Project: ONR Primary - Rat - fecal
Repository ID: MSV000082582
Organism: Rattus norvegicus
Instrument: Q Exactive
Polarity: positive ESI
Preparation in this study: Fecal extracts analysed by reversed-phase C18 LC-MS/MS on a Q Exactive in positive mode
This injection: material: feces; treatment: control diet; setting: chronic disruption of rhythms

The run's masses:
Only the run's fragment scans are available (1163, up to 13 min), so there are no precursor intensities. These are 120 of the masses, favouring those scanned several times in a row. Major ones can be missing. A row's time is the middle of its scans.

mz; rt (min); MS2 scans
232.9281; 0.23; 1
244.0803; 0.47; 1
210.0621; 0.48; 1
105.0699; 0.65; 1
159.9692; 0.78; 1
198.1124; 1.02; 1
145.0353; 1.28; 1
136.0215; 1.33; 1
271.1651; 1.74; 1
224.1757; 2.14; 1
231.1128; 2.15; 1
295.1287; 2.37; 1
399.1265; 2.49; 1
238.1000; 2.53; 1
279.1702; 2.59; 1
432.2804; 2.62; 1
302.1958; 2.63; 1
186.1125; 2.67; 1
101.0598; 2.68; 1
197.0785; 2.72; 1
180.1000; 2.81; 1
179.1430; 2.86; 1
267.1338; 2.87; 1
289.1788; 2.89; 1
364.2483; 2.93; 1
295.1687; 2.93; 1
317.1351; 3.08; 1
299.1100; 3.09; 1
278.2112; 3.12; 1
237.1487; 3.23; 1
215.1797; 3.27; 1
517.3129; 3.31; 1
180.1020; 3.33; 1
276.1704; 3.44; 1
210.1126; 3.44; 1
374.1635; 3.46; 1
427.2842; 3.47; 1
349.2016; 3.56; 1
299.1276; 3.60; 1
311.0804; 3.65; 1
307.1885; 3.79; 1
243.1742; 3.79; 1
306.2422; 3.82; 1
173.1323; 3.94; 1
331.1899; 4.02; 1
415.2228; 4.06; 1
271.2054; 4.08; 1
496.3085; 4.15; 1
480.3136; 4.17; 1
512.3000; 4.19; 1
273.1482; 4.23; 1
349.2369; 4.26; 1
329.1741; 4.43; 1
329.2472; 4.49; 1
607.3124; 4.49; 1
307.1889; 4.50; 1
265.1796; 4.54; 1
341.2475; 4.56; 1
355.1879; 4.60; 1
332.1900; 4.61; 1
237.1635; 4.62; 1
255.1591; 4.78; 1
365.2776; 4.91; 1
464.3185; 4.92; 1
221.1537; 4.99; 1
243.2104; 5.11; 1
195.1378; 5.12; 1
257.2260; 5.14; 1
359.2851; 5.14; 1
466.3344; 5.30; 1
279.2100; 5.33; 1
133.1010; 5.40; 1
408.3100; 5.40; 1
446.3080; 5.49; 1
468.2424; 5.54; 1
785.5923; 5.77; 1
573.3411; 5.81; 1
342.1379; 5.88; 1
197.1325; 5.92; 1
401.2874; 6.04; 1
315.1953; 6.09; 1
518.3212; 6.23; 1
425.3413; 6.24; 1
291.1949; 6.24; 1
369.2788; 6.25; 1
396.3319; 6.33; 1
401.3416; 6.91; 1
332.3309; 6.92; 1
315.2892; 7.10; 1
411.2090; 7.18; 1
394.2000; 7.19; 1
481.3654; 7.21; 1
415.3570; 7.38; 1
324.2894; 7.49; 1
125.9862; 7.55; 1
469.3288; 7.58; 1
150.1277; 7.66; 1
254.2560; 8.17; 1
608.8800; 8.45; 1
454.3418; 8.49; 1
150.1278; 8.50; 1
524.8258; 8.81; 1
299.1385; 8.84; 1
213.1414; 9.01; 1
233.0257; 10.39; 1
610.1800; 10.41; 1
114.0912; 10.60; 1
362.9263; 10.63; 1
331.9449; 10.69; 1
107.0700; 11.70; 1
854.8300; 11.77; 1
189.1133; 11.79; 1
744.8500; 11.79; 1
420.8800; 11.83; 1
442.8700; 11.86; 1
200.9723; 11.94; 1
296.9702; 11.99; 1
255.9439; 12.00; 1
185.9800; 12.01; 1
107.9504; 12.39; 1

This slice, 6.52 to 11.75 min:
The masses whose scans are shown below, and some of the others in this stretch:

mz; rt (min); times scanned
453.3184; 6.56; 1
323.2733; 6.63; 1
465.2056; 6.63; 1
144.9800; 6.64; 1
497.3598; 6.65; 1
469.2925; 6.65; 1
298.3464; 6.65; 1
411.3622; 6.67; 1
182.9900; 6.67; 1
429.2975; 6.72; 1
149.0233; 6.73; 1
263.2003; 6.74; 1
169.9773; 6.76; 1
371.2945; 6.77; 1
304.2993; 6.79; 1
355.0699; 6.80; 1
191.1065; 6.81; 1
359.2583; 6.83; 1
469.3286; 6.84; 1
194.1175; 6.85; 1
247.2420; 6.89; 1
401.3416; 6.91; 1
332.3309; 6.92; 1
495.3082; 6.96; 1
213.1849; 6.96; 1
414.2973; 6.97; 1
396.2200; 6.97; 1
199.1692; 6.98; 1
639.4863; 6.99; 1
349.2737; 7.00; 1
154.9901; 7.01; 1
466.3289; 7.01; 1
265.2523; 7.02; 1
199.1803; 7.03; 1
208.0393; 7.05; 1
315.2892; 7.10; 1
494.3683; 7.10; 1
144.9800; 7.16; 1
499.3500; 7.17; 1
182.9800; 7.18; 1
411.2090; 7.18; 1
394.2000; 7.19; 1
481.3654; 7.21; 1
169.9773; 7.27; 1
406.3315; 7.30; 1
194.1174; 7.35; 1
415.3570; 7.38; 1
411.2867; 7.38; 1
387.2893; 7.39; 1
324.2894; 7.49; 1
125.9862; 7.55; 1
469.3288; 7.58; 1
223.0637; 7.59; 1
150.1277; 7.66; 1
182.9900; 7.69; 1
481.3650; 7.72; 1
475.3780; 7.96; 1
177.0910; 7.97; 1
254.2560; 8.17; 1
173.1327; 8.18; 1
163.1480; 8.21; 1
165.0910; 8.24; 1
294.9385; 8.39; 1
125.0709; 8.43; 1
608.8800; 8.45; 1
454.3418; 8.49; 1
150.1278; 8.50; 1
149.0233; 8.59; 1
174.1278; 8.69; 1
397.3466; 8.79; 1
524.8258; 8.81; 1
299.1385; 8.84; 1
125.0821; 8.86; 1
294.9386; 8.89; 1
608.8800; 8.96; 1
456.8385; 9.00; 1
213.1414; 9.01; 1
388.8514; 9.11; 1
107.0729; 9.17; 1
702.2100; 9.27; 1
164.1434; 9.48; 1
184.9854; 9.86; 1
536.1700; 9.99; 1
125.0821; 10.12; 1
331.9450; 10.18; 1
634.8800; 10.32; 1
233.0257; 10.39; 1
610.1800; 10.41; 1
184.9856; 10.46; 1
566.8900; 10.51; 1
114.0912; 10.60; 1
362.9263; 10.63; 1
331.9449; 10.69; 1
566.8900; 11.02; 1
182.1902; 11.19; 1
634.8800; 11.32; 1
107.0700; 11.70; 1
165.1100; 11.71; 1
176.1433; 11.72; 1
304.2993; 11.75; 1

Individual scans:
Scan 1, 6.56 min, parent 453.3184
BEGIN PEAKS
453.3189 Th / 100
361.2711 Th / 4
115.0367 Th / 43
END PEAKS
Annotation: C24H46NaO6+; most likely C24H46O6 as [M+Na]+. No structure assigned. (p = 0.71).
Annotated peaks: 115.0367: C3H8NaO3+; 361.2711: C21H38NaO3+ loss of C3H8O3; 453.3189: precursor

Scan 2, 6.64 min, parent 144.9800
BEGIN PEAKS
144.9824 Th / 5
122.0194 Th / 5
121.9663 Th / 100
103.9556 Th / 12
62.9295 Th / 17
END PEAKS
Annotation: Likely inorganic or metal-containing ion. (p = 0.80)

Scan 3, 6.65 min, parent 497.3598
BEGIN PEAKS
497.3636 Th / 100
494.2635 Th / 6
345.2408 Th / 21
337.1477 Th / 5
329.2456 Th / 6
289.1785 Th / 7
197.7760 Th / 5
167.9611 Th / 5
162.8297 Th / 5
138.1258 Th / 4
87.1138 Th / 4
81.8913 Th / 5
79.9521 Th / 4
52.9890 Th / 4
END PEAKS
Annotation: Tentative composition C30H50NaO4+. A better scan would help confirm this.

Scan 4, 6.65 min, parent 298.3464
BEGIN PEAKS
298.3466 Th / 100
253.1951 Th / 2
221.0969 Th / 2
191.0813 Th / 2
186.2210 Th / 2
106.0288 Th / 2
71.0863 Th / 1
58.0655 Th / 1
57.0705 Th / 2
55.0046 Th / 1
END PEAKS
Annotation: The ion is C20H44N+.

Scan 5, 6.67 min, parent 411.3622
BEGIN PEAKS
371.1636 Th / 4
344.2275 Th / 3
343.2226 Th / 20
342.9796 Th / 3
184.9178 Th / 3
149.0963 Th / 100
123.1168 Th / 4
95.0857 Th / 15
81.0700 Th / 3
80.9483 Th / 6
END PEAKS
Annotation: [M+H]+ of C29H46O; a weak lead is CC(C)=CCCC(C)CCCC(C)=CCCC1(C)CCc2cc(C)c(C)c(C)c2O1 or something close to it. (p = 0.50). Likely class: Prenol lipids.
Structure candidates for C29H46O [M+H]+, most likely first: 0.27 CC(C)=CCCC(C)CCCC(C)=CCCC1(C)CCc2cc(C)c(C)c(C)c2O1; 0.13 CC(C)=CCCC(C)=CCCC(C)CCCC1(C)CCc2c(C)cc(C)c(C)c2O1 (in silico); 0.60 something else
Annotated peaks: 95.0857: C7H11+; 149.0963: C10H13O+

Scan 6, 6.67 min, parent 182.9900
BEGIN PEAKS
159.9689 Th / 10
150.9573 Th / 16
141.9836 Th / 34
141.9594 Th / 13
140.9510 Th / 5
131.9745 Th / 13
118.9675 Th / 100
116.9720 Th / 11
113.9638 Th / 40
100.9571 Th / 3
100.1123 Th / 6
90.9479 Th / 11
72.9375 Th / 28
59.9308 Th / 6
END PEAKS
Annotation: Likely inorganic or metal-containing ion. (p = 0.80)

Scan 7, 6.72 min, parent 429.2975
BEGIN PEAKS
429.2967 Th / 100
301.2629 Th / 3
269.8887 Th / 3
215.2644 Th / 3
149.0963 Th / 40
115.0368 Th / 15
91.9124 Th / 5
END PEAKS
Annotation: Tentative composition C25H42NaO4+. (p = 0.67).
Annotated peaks: 115.0368: C3H8NaO3+; 149.0963: C10H13O+; 429.2967: precursor

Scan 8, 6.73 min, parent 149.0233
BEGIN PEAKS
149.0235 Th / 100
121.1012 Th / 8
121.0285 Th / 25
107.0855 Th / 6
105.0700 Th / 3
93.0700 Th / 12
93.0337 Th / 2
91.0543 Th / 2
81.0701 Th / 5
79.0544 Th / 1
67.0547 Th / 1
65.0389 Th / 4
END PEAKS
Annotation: The ion is C8H5O3+.

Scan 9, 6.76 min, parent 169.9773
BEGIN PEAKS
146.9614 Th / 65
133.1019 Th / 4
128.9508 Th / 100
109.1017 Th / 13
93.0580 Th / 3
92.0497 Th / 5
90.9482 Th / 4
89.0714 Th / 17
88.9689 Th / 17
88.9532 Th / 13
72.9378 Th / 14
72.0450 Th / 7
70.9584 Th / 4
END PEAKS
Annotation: Likely inorganic or metal-containing ion. (p = 0.80)

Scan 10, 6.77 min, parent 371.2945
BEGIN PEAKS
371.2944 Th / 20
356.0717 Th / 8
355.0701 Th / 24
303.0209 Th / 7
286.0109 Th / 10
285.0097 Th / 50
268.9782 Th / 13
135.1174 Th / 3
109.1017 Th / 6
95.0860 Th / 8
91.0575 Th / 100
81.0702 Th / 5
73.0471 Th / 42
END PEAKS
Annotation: The ion is C25H39O2+. A better scan would help confirm this. Some main peaks are unassigned, so the spectrum may be mixed.

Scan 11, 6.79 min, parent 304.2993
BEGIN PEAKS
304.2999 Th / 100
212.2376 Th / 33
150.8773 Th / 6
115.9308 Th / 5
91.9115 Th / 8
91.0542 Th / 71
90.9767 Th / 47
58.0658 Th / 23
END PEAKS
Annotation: [M]+ of C21H38N; probably Benzododecinium, CCCCCCCCCCCC[N+](C)(C)Cc1ccccc1 or a near isomer. (p = 0.79). Likely class: Benzene and substituted derivatives.
Annotated peaks: 58.0658: C3H8N+; 91.0542: C7H7+; 212.2376: C14H30N+ loss of C7H8; 304.2999: precursor

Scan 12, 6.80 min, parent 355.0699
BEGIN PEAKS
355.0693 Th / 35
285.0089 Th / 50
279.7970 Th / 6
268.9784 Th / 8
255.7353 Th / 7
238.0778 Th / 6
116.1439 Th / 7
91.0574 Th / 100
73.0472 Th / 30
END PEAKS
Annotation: Likely siloxane background ion. (p = 0.95)

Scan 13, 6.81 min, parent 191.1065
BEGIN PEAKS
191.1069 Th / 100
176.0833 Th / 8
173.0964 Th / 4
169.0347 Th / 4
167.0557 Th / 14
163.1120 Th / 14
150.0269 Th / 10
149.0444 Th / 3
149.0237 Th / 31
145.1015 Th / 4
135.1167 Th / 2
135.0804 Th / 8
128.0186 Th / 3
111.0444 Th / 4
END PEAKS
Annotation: Tentative composition C12H15O2+. A better scan would help confirm this.

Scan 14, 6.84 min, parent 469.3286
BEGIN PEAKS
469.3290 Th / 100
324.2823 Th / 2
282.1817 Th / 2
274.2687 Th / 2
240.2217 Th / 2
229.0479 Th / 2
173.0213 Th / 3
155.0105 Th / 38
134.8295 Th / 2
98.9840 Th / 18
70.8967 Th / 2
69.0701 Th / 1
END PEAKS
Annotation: The ion is C28H46NaO4+. Another ion of the same compound would help confirm this. (p = 0.92).
Annotated peaks: 173.0213: C8H6NaO3+; 229.0479: C11H10NaO4+; 469.3290: precursor

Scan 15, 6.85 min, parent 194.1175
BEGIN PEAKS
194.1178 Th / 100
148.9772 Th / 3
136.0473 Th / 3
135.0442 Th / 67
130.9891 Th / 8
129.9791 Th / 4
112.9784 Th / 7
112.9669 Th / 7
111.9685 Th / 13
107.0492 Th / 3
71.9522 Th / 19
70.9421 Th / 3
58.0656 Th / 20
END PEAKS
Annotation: C11H16NO2+; most likely C11H16NO2 as [M]+. No structure assigned. (p = 0.81).
Structure candidates for C11H16NO2 [M]+, most likely first: 0.48 (4-carboxyphenyl)methyl-trimethylazanium, C[N+](C)(C)Cc1ccc(C(=O)O)cc1; 0.03 (3-carboxyphenyl)methyl-trimethylazanium, C[N+](C)(C)Cc1cccc(C(=O)O)c1; 0.49 something else
Annotated peaks: 58.0656: C3H8N+ loss of C8H8O2; 107.0492: C7H7O+ loss of C4H9NO; 135.0442: C8H7O2+ loss of C3H9N; 194.1178: precursor

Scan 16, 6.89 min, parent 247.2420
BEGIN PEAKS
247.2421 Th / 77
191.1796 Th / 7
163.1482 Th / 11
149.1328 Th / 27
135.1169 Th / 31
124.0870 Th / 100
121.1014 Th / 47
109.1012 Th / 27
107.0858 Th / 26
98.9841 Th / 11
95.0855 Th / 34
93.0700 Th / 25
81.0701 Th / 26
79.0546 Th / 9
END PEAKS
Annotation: The ion is C18H31+. (p = 1.00).
Structure candidates, most likely first: 0.16 octadeca-7,9,12-trien-6-ol, CCCCCC=CCC=CC=CC(O)CCCCC as [M+H-H2O]+; 0.08 octadeca-9,12,15-trien-8-ol, CCC=CCC=CCC=CC(O)CCCCCCC as [M+H-H2O]+; 0.06 octadeca-3,6,9,12-tetraene, CCC=CCC=CCC=CCC=CCCCCC as [M+H]+; 0.70 something else
Annotated peaks: 79.0546: C6H7+ loss of C12H24; 81.0701: C6H9+ loss of C12H22; 93.0700: C7H9+ loss of C11H22; 95.0855: C7H11+ loss of C11H20; 107.0858: C8H11+ loss of C10H20; 109.1012: C8H13+ loss of C10H18; 121.1014: C9H13+ loss of C9H18; 135.1169: C10H15+ loss of C8H16; 149.1328: C11H17+ loss of C7H14; 163.1482: C12H19+ loss of C6H12; 191.1796: C14H23+ loss of C4H8; 247.2421: precursor

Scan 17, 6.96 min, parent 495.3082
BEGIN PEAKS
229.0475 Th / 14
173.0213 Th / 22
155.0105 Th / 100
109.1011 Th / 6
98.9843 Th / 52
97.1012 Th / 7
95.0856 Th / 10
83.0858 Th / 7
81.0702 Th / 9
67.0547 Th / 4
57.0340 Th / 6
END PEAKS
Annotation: C24H48O8P+; most likely C24H47O8P as [M+H]+. No structure assigned. (p = 0.99). Likely class: Glycerophospholipids.
Annotated peaks: 57.0340: C3H5O+; 81.0702: C6H9+; 83.0858: C6H11+; 95.0856: C7H11+; 97.1012: C7H13+; 98.9843: H4O4P+; 109.1011: C8H13+; 155.0105: C3H8O5P+; 173.0213: C3H10O6P+; 229.0475: C6H14O7P+

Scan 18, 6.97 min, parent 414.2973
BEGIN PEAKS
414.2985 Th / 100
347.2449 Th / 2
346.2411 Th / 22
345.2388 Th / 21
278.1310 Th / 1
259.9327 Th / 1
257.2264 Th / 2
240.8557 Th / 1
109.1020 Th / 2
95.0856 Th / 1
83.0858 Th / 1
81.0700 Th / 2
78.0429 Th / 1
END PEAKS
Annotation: The ion is C24H41NNaO3+. Another ion of the same compound would help confirm this.

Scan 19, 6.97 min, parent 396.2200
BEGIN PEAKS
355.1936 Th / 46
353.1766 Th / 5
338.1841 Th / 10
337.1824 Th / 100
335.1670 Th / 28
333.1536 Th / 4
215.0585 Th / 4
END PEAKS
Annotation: Ranked ion formulas (unconfirmed): C21H34NO4S+ 0.59. If right, neutral C21H33NO4S, [M+H]+. Under C21H34NO4S+: peaks explained: 355.1936 C19H31O4S+, 337.1824 C19H29O3S+, 335.1670 C19H27O3S+.

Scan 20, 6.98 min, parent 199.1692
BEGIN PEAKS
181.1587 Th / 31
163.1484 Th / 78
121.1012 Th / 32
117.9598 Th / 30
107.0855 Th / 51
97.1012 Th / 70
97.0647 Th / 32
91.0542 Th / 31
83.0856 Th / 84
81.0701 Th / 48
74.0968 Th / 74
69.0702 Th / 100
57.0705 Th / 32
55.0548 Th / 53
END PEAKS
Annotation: [M+H]+ of C12H22O2; a weak lead is 5-Dodecanolide, CCCCCCCC1CCCC(=O)O1 or something close to it. (p = 0.68).
Structure candidates for C12H22O2 [M+H]+, most likely first: 0.28 5-Dodecanolide, CCCCCCCC1CCCC(=O)O1; 0.08 gamma-Dodecalactone, CCCCCCCCC1CCC(=O)O1; 0.05 5-heptyl-3-methyloxolan-2-one, CCCCCCCC1CC(C)C(=O)O1; 0.05 7-Hexyloxepan-2-one, CCCCCCC1CCCCC(=O)O1; 0.54 something else
Annotated peaks: 55.0548: C4H7+ loss of C8H16O2; 57.0705: C4H9+ loss of C8H14O2; 69.0702: C5H9+ loss of C7H14O2; 81.0701: C6H9+ loss of C6H14O2; 83.0856: C6H11+ loss of C6H12O2; 91.0542: C7H7+; 97.0647: C6H9O+ loss of C6H14O; 97.1012: C7H13+ loss of C5H10O2; 107.0855: C8H11+; 121.1012: C9H13+; 163.1484: C12H19+ loss of 2 H2O; 181.1587: C12H21O+ loss of H2O

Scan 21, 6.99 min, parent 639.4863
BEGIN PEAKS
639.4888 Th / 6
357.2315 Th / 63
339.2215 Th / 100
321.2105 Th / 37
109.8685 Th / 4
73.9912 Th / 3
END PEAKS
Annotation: Ranked ion formulas (unconfirmed): C34H73O6P2+ 0.12.

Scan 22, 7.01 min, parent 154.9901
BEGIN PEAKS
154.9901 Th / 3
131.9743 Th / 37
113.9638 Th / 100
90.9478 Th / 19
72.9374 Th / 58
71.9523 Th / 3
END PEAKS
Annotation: Likely inorganic or metal-containing ion. (p = 0.80)

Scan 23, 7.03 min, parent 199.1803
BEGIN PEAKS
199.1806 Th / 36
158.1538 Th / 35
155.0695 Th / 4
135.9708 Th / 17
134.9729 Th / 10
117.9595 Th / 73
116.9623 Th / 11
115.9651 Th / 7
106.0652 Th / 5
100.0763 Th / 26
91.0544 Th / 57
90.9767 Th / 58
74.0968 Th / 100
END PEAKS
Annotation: Tentative composition C11H23N2O+. (p = 0.61).
Annotated peaks: 74.0968: C4H12N+ loss of C7H11NO; 91.0544: C7H7+; 100.0763: C5H10NO+ loss of C6H13N; 106.0652: C7H8N+; 158.1538: C9H20NO+ loss of C2H3N; 199.1806: precursor

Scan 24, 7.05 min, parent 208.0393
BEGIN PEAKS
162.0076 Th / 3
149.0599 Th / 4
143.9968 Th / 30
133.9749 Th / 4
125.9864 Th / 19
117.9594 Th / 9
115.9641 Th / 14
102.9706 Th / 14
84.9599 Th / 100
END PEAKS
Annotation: Likely calcium adduct ion: CaC7H10N3O2+. (p = 0.80)

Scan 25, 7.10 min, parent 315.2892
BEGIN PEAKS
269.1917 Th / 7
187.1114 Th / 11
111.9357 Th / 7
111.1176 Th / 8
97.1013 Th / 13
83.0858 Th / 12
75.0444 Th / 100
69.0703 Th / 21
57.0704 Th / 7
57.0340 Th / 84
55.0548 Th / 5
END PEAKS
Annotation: Likely the lipid MG O-16:1 (C19H38O3, [M+H]+). (p = 0.75).
Annotated peaks: 55.0548: C4H7+; 57.0340: C3H5O+; 57.0704: C4H9+; 69.0703: C5H9+; 75.0444: C3H7O2+; 83.0858: C6H11+; 97.1013: C7H13+; 111.1176: C8H15+

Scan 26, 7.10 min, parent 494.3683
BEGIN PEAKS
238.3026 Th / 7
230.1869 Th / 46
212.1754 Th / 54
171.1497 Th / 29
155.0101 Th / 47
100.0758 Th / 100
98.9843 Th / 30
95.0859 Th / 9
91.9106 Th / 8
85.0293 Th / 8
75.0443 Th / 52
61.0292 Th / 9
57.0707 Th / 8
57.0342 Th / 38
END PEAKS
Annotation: By mass alone: 171.1497 C9H19N2O+, 100.0758 C5H10NO+, 95.0859 C7H11+, 75.0443 C3H7O2+.

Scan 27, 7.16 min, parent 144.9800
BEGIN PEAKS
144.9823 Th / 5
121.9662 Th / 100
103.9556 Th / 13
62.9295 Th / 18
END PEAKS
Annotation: Likely inorganic or metal-containing ion. A better scan would help confirm this. (p = 0.78)

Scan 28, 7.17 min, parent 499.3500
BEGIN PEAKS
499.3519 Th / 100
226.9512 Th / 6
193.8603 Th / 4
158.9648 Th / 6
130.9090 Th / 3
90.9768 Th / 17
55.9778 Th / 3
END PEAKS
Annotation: The ion is C28H48N2NaO4+. Another ion of the same compound would help confirm this.

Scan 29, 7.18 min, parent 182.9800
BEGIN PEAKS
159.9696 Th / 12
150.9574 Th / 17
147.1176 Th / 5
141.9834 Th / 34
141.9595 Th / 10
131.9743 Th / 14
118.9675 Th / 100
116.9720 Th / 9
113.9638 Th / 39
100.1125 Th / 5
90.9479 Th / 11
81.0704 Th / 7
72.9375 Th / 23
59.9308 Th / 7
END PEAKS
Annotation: Likely inorganic or metal-containing ion. (p = 0.80)

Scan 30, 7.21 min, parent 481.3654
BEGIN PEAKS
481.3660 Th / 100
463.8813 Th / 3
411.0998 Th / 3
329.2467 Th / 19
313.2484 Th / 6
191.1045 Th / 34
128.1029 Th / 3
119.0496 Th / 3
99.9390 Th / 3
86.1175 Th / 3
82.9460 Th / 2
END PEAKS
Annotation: Tentative composition C30H50NaO3+. A better scan would help confirm this. (p = 0.83).
Annotated peaks: 119.0496: C8H7O+; 191.1045: C10H16NaO2+; 329.2467: C22H33O2+ loss of C8H17NaO; 481.3660: precursor

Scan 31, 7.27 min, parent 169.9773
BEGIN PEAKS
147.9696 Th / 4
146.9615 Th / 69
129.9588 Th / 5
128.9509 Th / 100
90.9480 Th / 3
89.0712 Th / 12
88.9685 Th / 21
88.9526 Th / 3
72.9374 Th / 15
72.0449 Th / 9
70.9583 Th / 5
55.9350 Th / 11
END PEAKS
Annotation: Likely inorganic or metal-containing ion. (p = 0.80)

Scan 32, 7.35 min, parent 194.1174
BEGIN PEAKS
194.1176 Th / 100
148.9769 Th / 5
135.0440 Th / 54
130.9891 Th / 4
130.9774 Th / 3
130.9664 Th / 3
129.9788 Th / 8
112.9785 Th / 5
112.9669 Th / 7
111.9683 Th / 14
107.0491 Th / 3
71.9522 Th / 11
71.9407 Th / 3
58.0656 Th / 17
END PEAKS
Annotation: C11H16NO2+; most likely C11H16NO2 as [M]+. No structure assigned. (p = 0.75).
Structure candidates for C11H16NO2 [M]+, most likely first: 0.53 (4-carboxyphenyl)methyl-trimethylazanium, C[N+](C)(C)Cc1ccc(C(=O)O)cc1; 0.47 something else
Annotated peaks: 58.0656: C3H8N+ loss of C8H8O2; 107.0491: C7H7O+ loss of C4H9NO; 135.0440: C8H7O2+ loss of C3H9N; 194.1176: precursor

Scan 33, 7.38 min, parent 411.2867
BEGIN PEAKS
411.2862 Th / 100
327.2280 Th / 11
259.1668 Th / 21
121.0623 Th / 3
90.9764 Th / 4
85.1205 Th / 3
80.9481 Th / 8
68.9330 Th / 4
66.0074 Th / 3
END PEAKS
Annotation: Tentative composition C25H40NaO3+. A better scan would help confirm this.

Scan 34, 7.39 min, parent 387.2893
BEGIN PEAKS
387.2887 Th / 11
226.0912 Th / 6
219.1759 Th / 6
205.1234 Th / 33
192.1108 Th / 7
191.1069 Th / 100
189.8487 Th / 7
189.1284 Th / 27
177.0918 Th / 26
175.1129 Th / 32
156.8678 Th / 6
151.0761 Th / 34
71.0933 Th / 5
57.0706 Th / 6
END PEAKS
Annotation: Tentative composition C25H39O3+. (p = 0.89).
Structure candidates, most likely first: 0.25 11'-Carboxy-gamma-chromanol, Cc1c(O)cc2c(c1C)OC(C)(CCCC(C)CCCC(C)CCC(=O)O)CC2 as [M+H-H2O]+; 0.06 CC(=O)C(C)CCCC(C)=CCCC1(C)CCc2c(C)c(O)c(C)c(C)c2O1 as [M+H]+; 0.69 something else
Annotated peaks: 57.0706: C4H9+; 151.0761: C9H11O2+; 175.1129: C12H15O+; 177.0918: C11H13O2+; 189.1284: C13H17O+ loss of C12H22O2; 191.1069: C12H15O2+ loss of C13H24O; 205.1234: C13H17O2+ loss of C12H22O; 387.2887: precursor

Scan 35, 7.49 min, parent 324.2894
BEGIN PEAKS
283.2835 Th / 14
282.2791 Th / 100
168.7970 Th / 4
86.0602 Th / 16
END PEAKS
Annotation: The ion is C20H38NO2+. (p = 1.00).
Annotated peaks: 86.0602: C4H8NO+; 282.2791: C18H36NO+ loss of C2H2O

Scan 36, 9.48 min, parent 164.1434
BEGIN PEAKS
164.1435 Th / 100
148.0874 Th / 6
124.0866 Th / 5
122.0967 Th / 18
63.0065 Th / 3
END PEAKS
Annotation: C11H18N+; most likely C11H17N as [M+H]+. No structure assigned. (p = 0.91).
Annotated peaks: 122.0967: C8H12N+ loss of C3H6; 164.1435: precursor

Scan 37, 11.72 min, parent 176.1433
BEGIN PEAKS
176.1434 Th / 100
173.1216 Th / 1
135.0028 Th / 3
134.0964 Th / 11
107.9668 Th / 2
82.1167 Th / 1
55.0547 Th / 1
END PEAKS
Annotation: The ion is C12H18N+. (p = 0.95).
Annotated peaks: 55.0547: C4H7+ loss of C8H11N; 134.0964: C9H12N+ loss of C3H6; 176.1434: precursor

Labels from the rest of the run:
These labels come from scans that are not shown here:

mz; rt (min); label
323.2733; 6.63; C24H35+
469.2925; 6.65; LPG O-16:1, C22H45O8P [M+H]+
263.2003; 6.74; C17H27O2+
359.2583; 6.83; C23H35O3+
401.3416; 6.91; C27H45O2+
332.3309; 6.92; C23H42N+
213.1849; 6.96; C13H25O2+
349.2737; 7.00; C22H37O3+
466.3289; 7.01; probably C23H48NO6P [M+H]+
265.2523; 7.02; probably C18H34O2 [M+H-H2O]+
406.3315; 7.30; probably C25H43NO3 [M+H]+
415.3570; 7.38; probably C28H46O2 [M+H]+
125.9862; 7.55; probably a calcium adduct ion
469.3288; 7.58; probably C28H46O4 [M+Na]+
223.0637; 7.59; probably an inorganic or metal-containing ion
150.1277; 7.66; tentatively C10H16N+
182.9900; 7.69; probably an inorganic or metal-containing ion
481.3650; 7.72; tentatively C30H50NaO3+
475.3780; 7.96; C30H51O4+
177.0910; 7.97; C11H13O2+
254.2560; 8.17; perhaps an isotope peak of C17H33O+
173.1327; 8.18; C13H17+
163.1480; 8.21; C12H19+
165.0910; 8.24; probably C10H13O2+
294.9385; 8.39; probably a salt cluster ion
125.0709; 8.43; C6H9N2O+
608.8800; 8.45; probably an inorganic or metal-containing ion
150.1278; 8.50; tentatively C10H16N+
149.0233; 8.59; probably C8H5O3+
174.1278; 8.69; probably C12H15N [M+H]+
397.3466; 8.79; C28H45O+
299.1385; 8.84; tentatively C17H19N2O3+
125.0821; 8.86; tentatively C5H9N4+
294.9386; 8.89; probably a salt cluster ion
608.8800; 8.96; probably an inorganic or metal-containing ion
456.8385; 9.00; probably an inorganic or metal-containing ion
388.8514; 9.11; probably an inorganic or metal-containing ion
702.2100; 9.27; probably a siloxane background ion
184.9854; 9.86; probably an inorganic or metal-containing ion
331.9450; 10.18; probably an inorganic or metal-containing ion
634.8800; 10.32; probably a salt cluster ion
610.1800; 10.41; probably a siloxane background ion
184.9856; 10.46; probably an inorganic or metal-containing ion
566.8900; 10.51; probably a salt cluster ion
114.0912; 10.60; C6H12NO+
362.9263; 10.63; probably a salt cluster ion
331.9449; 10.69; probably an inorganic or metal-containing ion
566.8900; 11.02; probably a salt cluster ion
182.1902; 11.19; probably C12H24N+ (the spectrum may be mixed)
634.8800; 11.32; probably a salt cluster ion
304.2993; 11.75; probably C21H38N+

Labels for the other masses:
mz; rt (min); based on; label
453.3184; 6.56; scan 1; probably C24H46O6 [M+Na]+
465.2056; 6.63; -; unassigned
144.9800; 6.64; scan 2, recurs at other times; probably an inorganic or metal-containing ion (perhaps background, or a peak's tail)
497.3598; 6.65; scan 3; tentatively C30H50NaO4+
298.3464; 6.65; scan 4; probably C20H44N+
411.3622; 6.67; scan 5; tentatively CC(C)=CCCC(C)CCCC(C)=CCCC1(C)CCc2cc(C)c(C)c(C)c2O1 or an isomer, C29H46O [M+H]+
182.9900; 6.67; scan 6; probably an inorganic or metal-containing ion
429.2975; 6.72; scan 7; tentatively C25H42NaO4+
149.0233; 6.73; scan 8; probably C8H5O3+
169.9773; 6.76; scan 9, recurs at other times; probably an inorganic or metal-containing ion (perhaps background, or a peak's tail)
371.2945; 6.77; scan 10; probably C25H39O2+ (the spectrum may be mixed)
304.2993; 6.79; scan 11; likely Benzododecinium or an isomer, C21H38N [M]+, usually a lab contaminant
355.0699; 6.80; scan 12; probably a siloxane background ion
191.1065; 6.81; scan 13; tentatively C12H15O2+
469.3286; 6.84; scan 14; probably C28H46NaO4+
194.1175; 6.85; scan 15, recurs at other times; probably C11H16NO2 [M]+ (perhaps background, or a peak's tail)
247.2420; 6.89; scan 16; C18H31+
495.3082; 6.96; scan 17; probably C24H47O8P [M+H]+
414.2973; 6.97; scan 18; probably C24H41NNaO3+
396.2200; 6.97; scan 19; unassigned
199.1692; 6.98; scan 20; tentatively 5-Dodecanolide or an isomer, C12H22O2 [M+H]+
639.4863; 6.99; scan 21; unassigned
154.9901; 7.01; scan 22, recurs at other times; probably an inorganic or metal-containing ion (perhaps background, or a peak's tail)
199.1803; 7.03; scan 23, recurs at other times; tentatively C11H23N2O+ (perhaps background, or a peak's tail)
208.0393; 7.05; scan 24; probably a calcium adduct ion
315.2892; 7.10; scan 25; likely MG O-16:1, C19H38O3 [M+H]+
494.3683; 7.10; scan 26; unassigned
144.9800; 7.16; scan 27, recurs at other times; probably an inorganic or metal-containing ion (perhaps background, or a peak's tail)
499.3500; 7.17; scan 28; probably C28H48N2NaO4+
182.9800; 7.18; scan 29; probably an inorganic or metal-containing ion
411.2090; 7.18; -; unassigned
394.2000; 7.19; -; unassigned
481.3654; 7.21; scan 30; tentatively C30H50NaO3+
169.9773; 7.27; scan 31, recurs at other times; probably an inorganic or metal-containing ion (perhaps background, or a peak's tail)
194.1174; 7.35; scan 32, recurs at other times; probably C11H16NO2 [M]+ (perhaps background, or a peak's tail)
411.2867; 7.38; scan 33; tentatively C25H40NaO3+
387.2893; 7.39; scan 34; tentatively C25H39O3+
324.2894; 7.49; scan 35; C20H38NO2+
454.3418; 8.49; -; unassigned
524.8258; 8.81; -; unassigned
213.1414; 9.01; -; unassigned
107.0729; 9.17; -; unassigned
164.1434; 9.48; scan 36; probably C11H17N [M+H]+
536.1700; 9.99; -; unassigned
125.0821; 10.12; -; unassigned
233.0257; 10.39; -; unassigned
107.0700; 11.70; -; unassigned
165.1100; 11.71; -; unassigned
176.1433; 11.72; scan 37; C12H18N+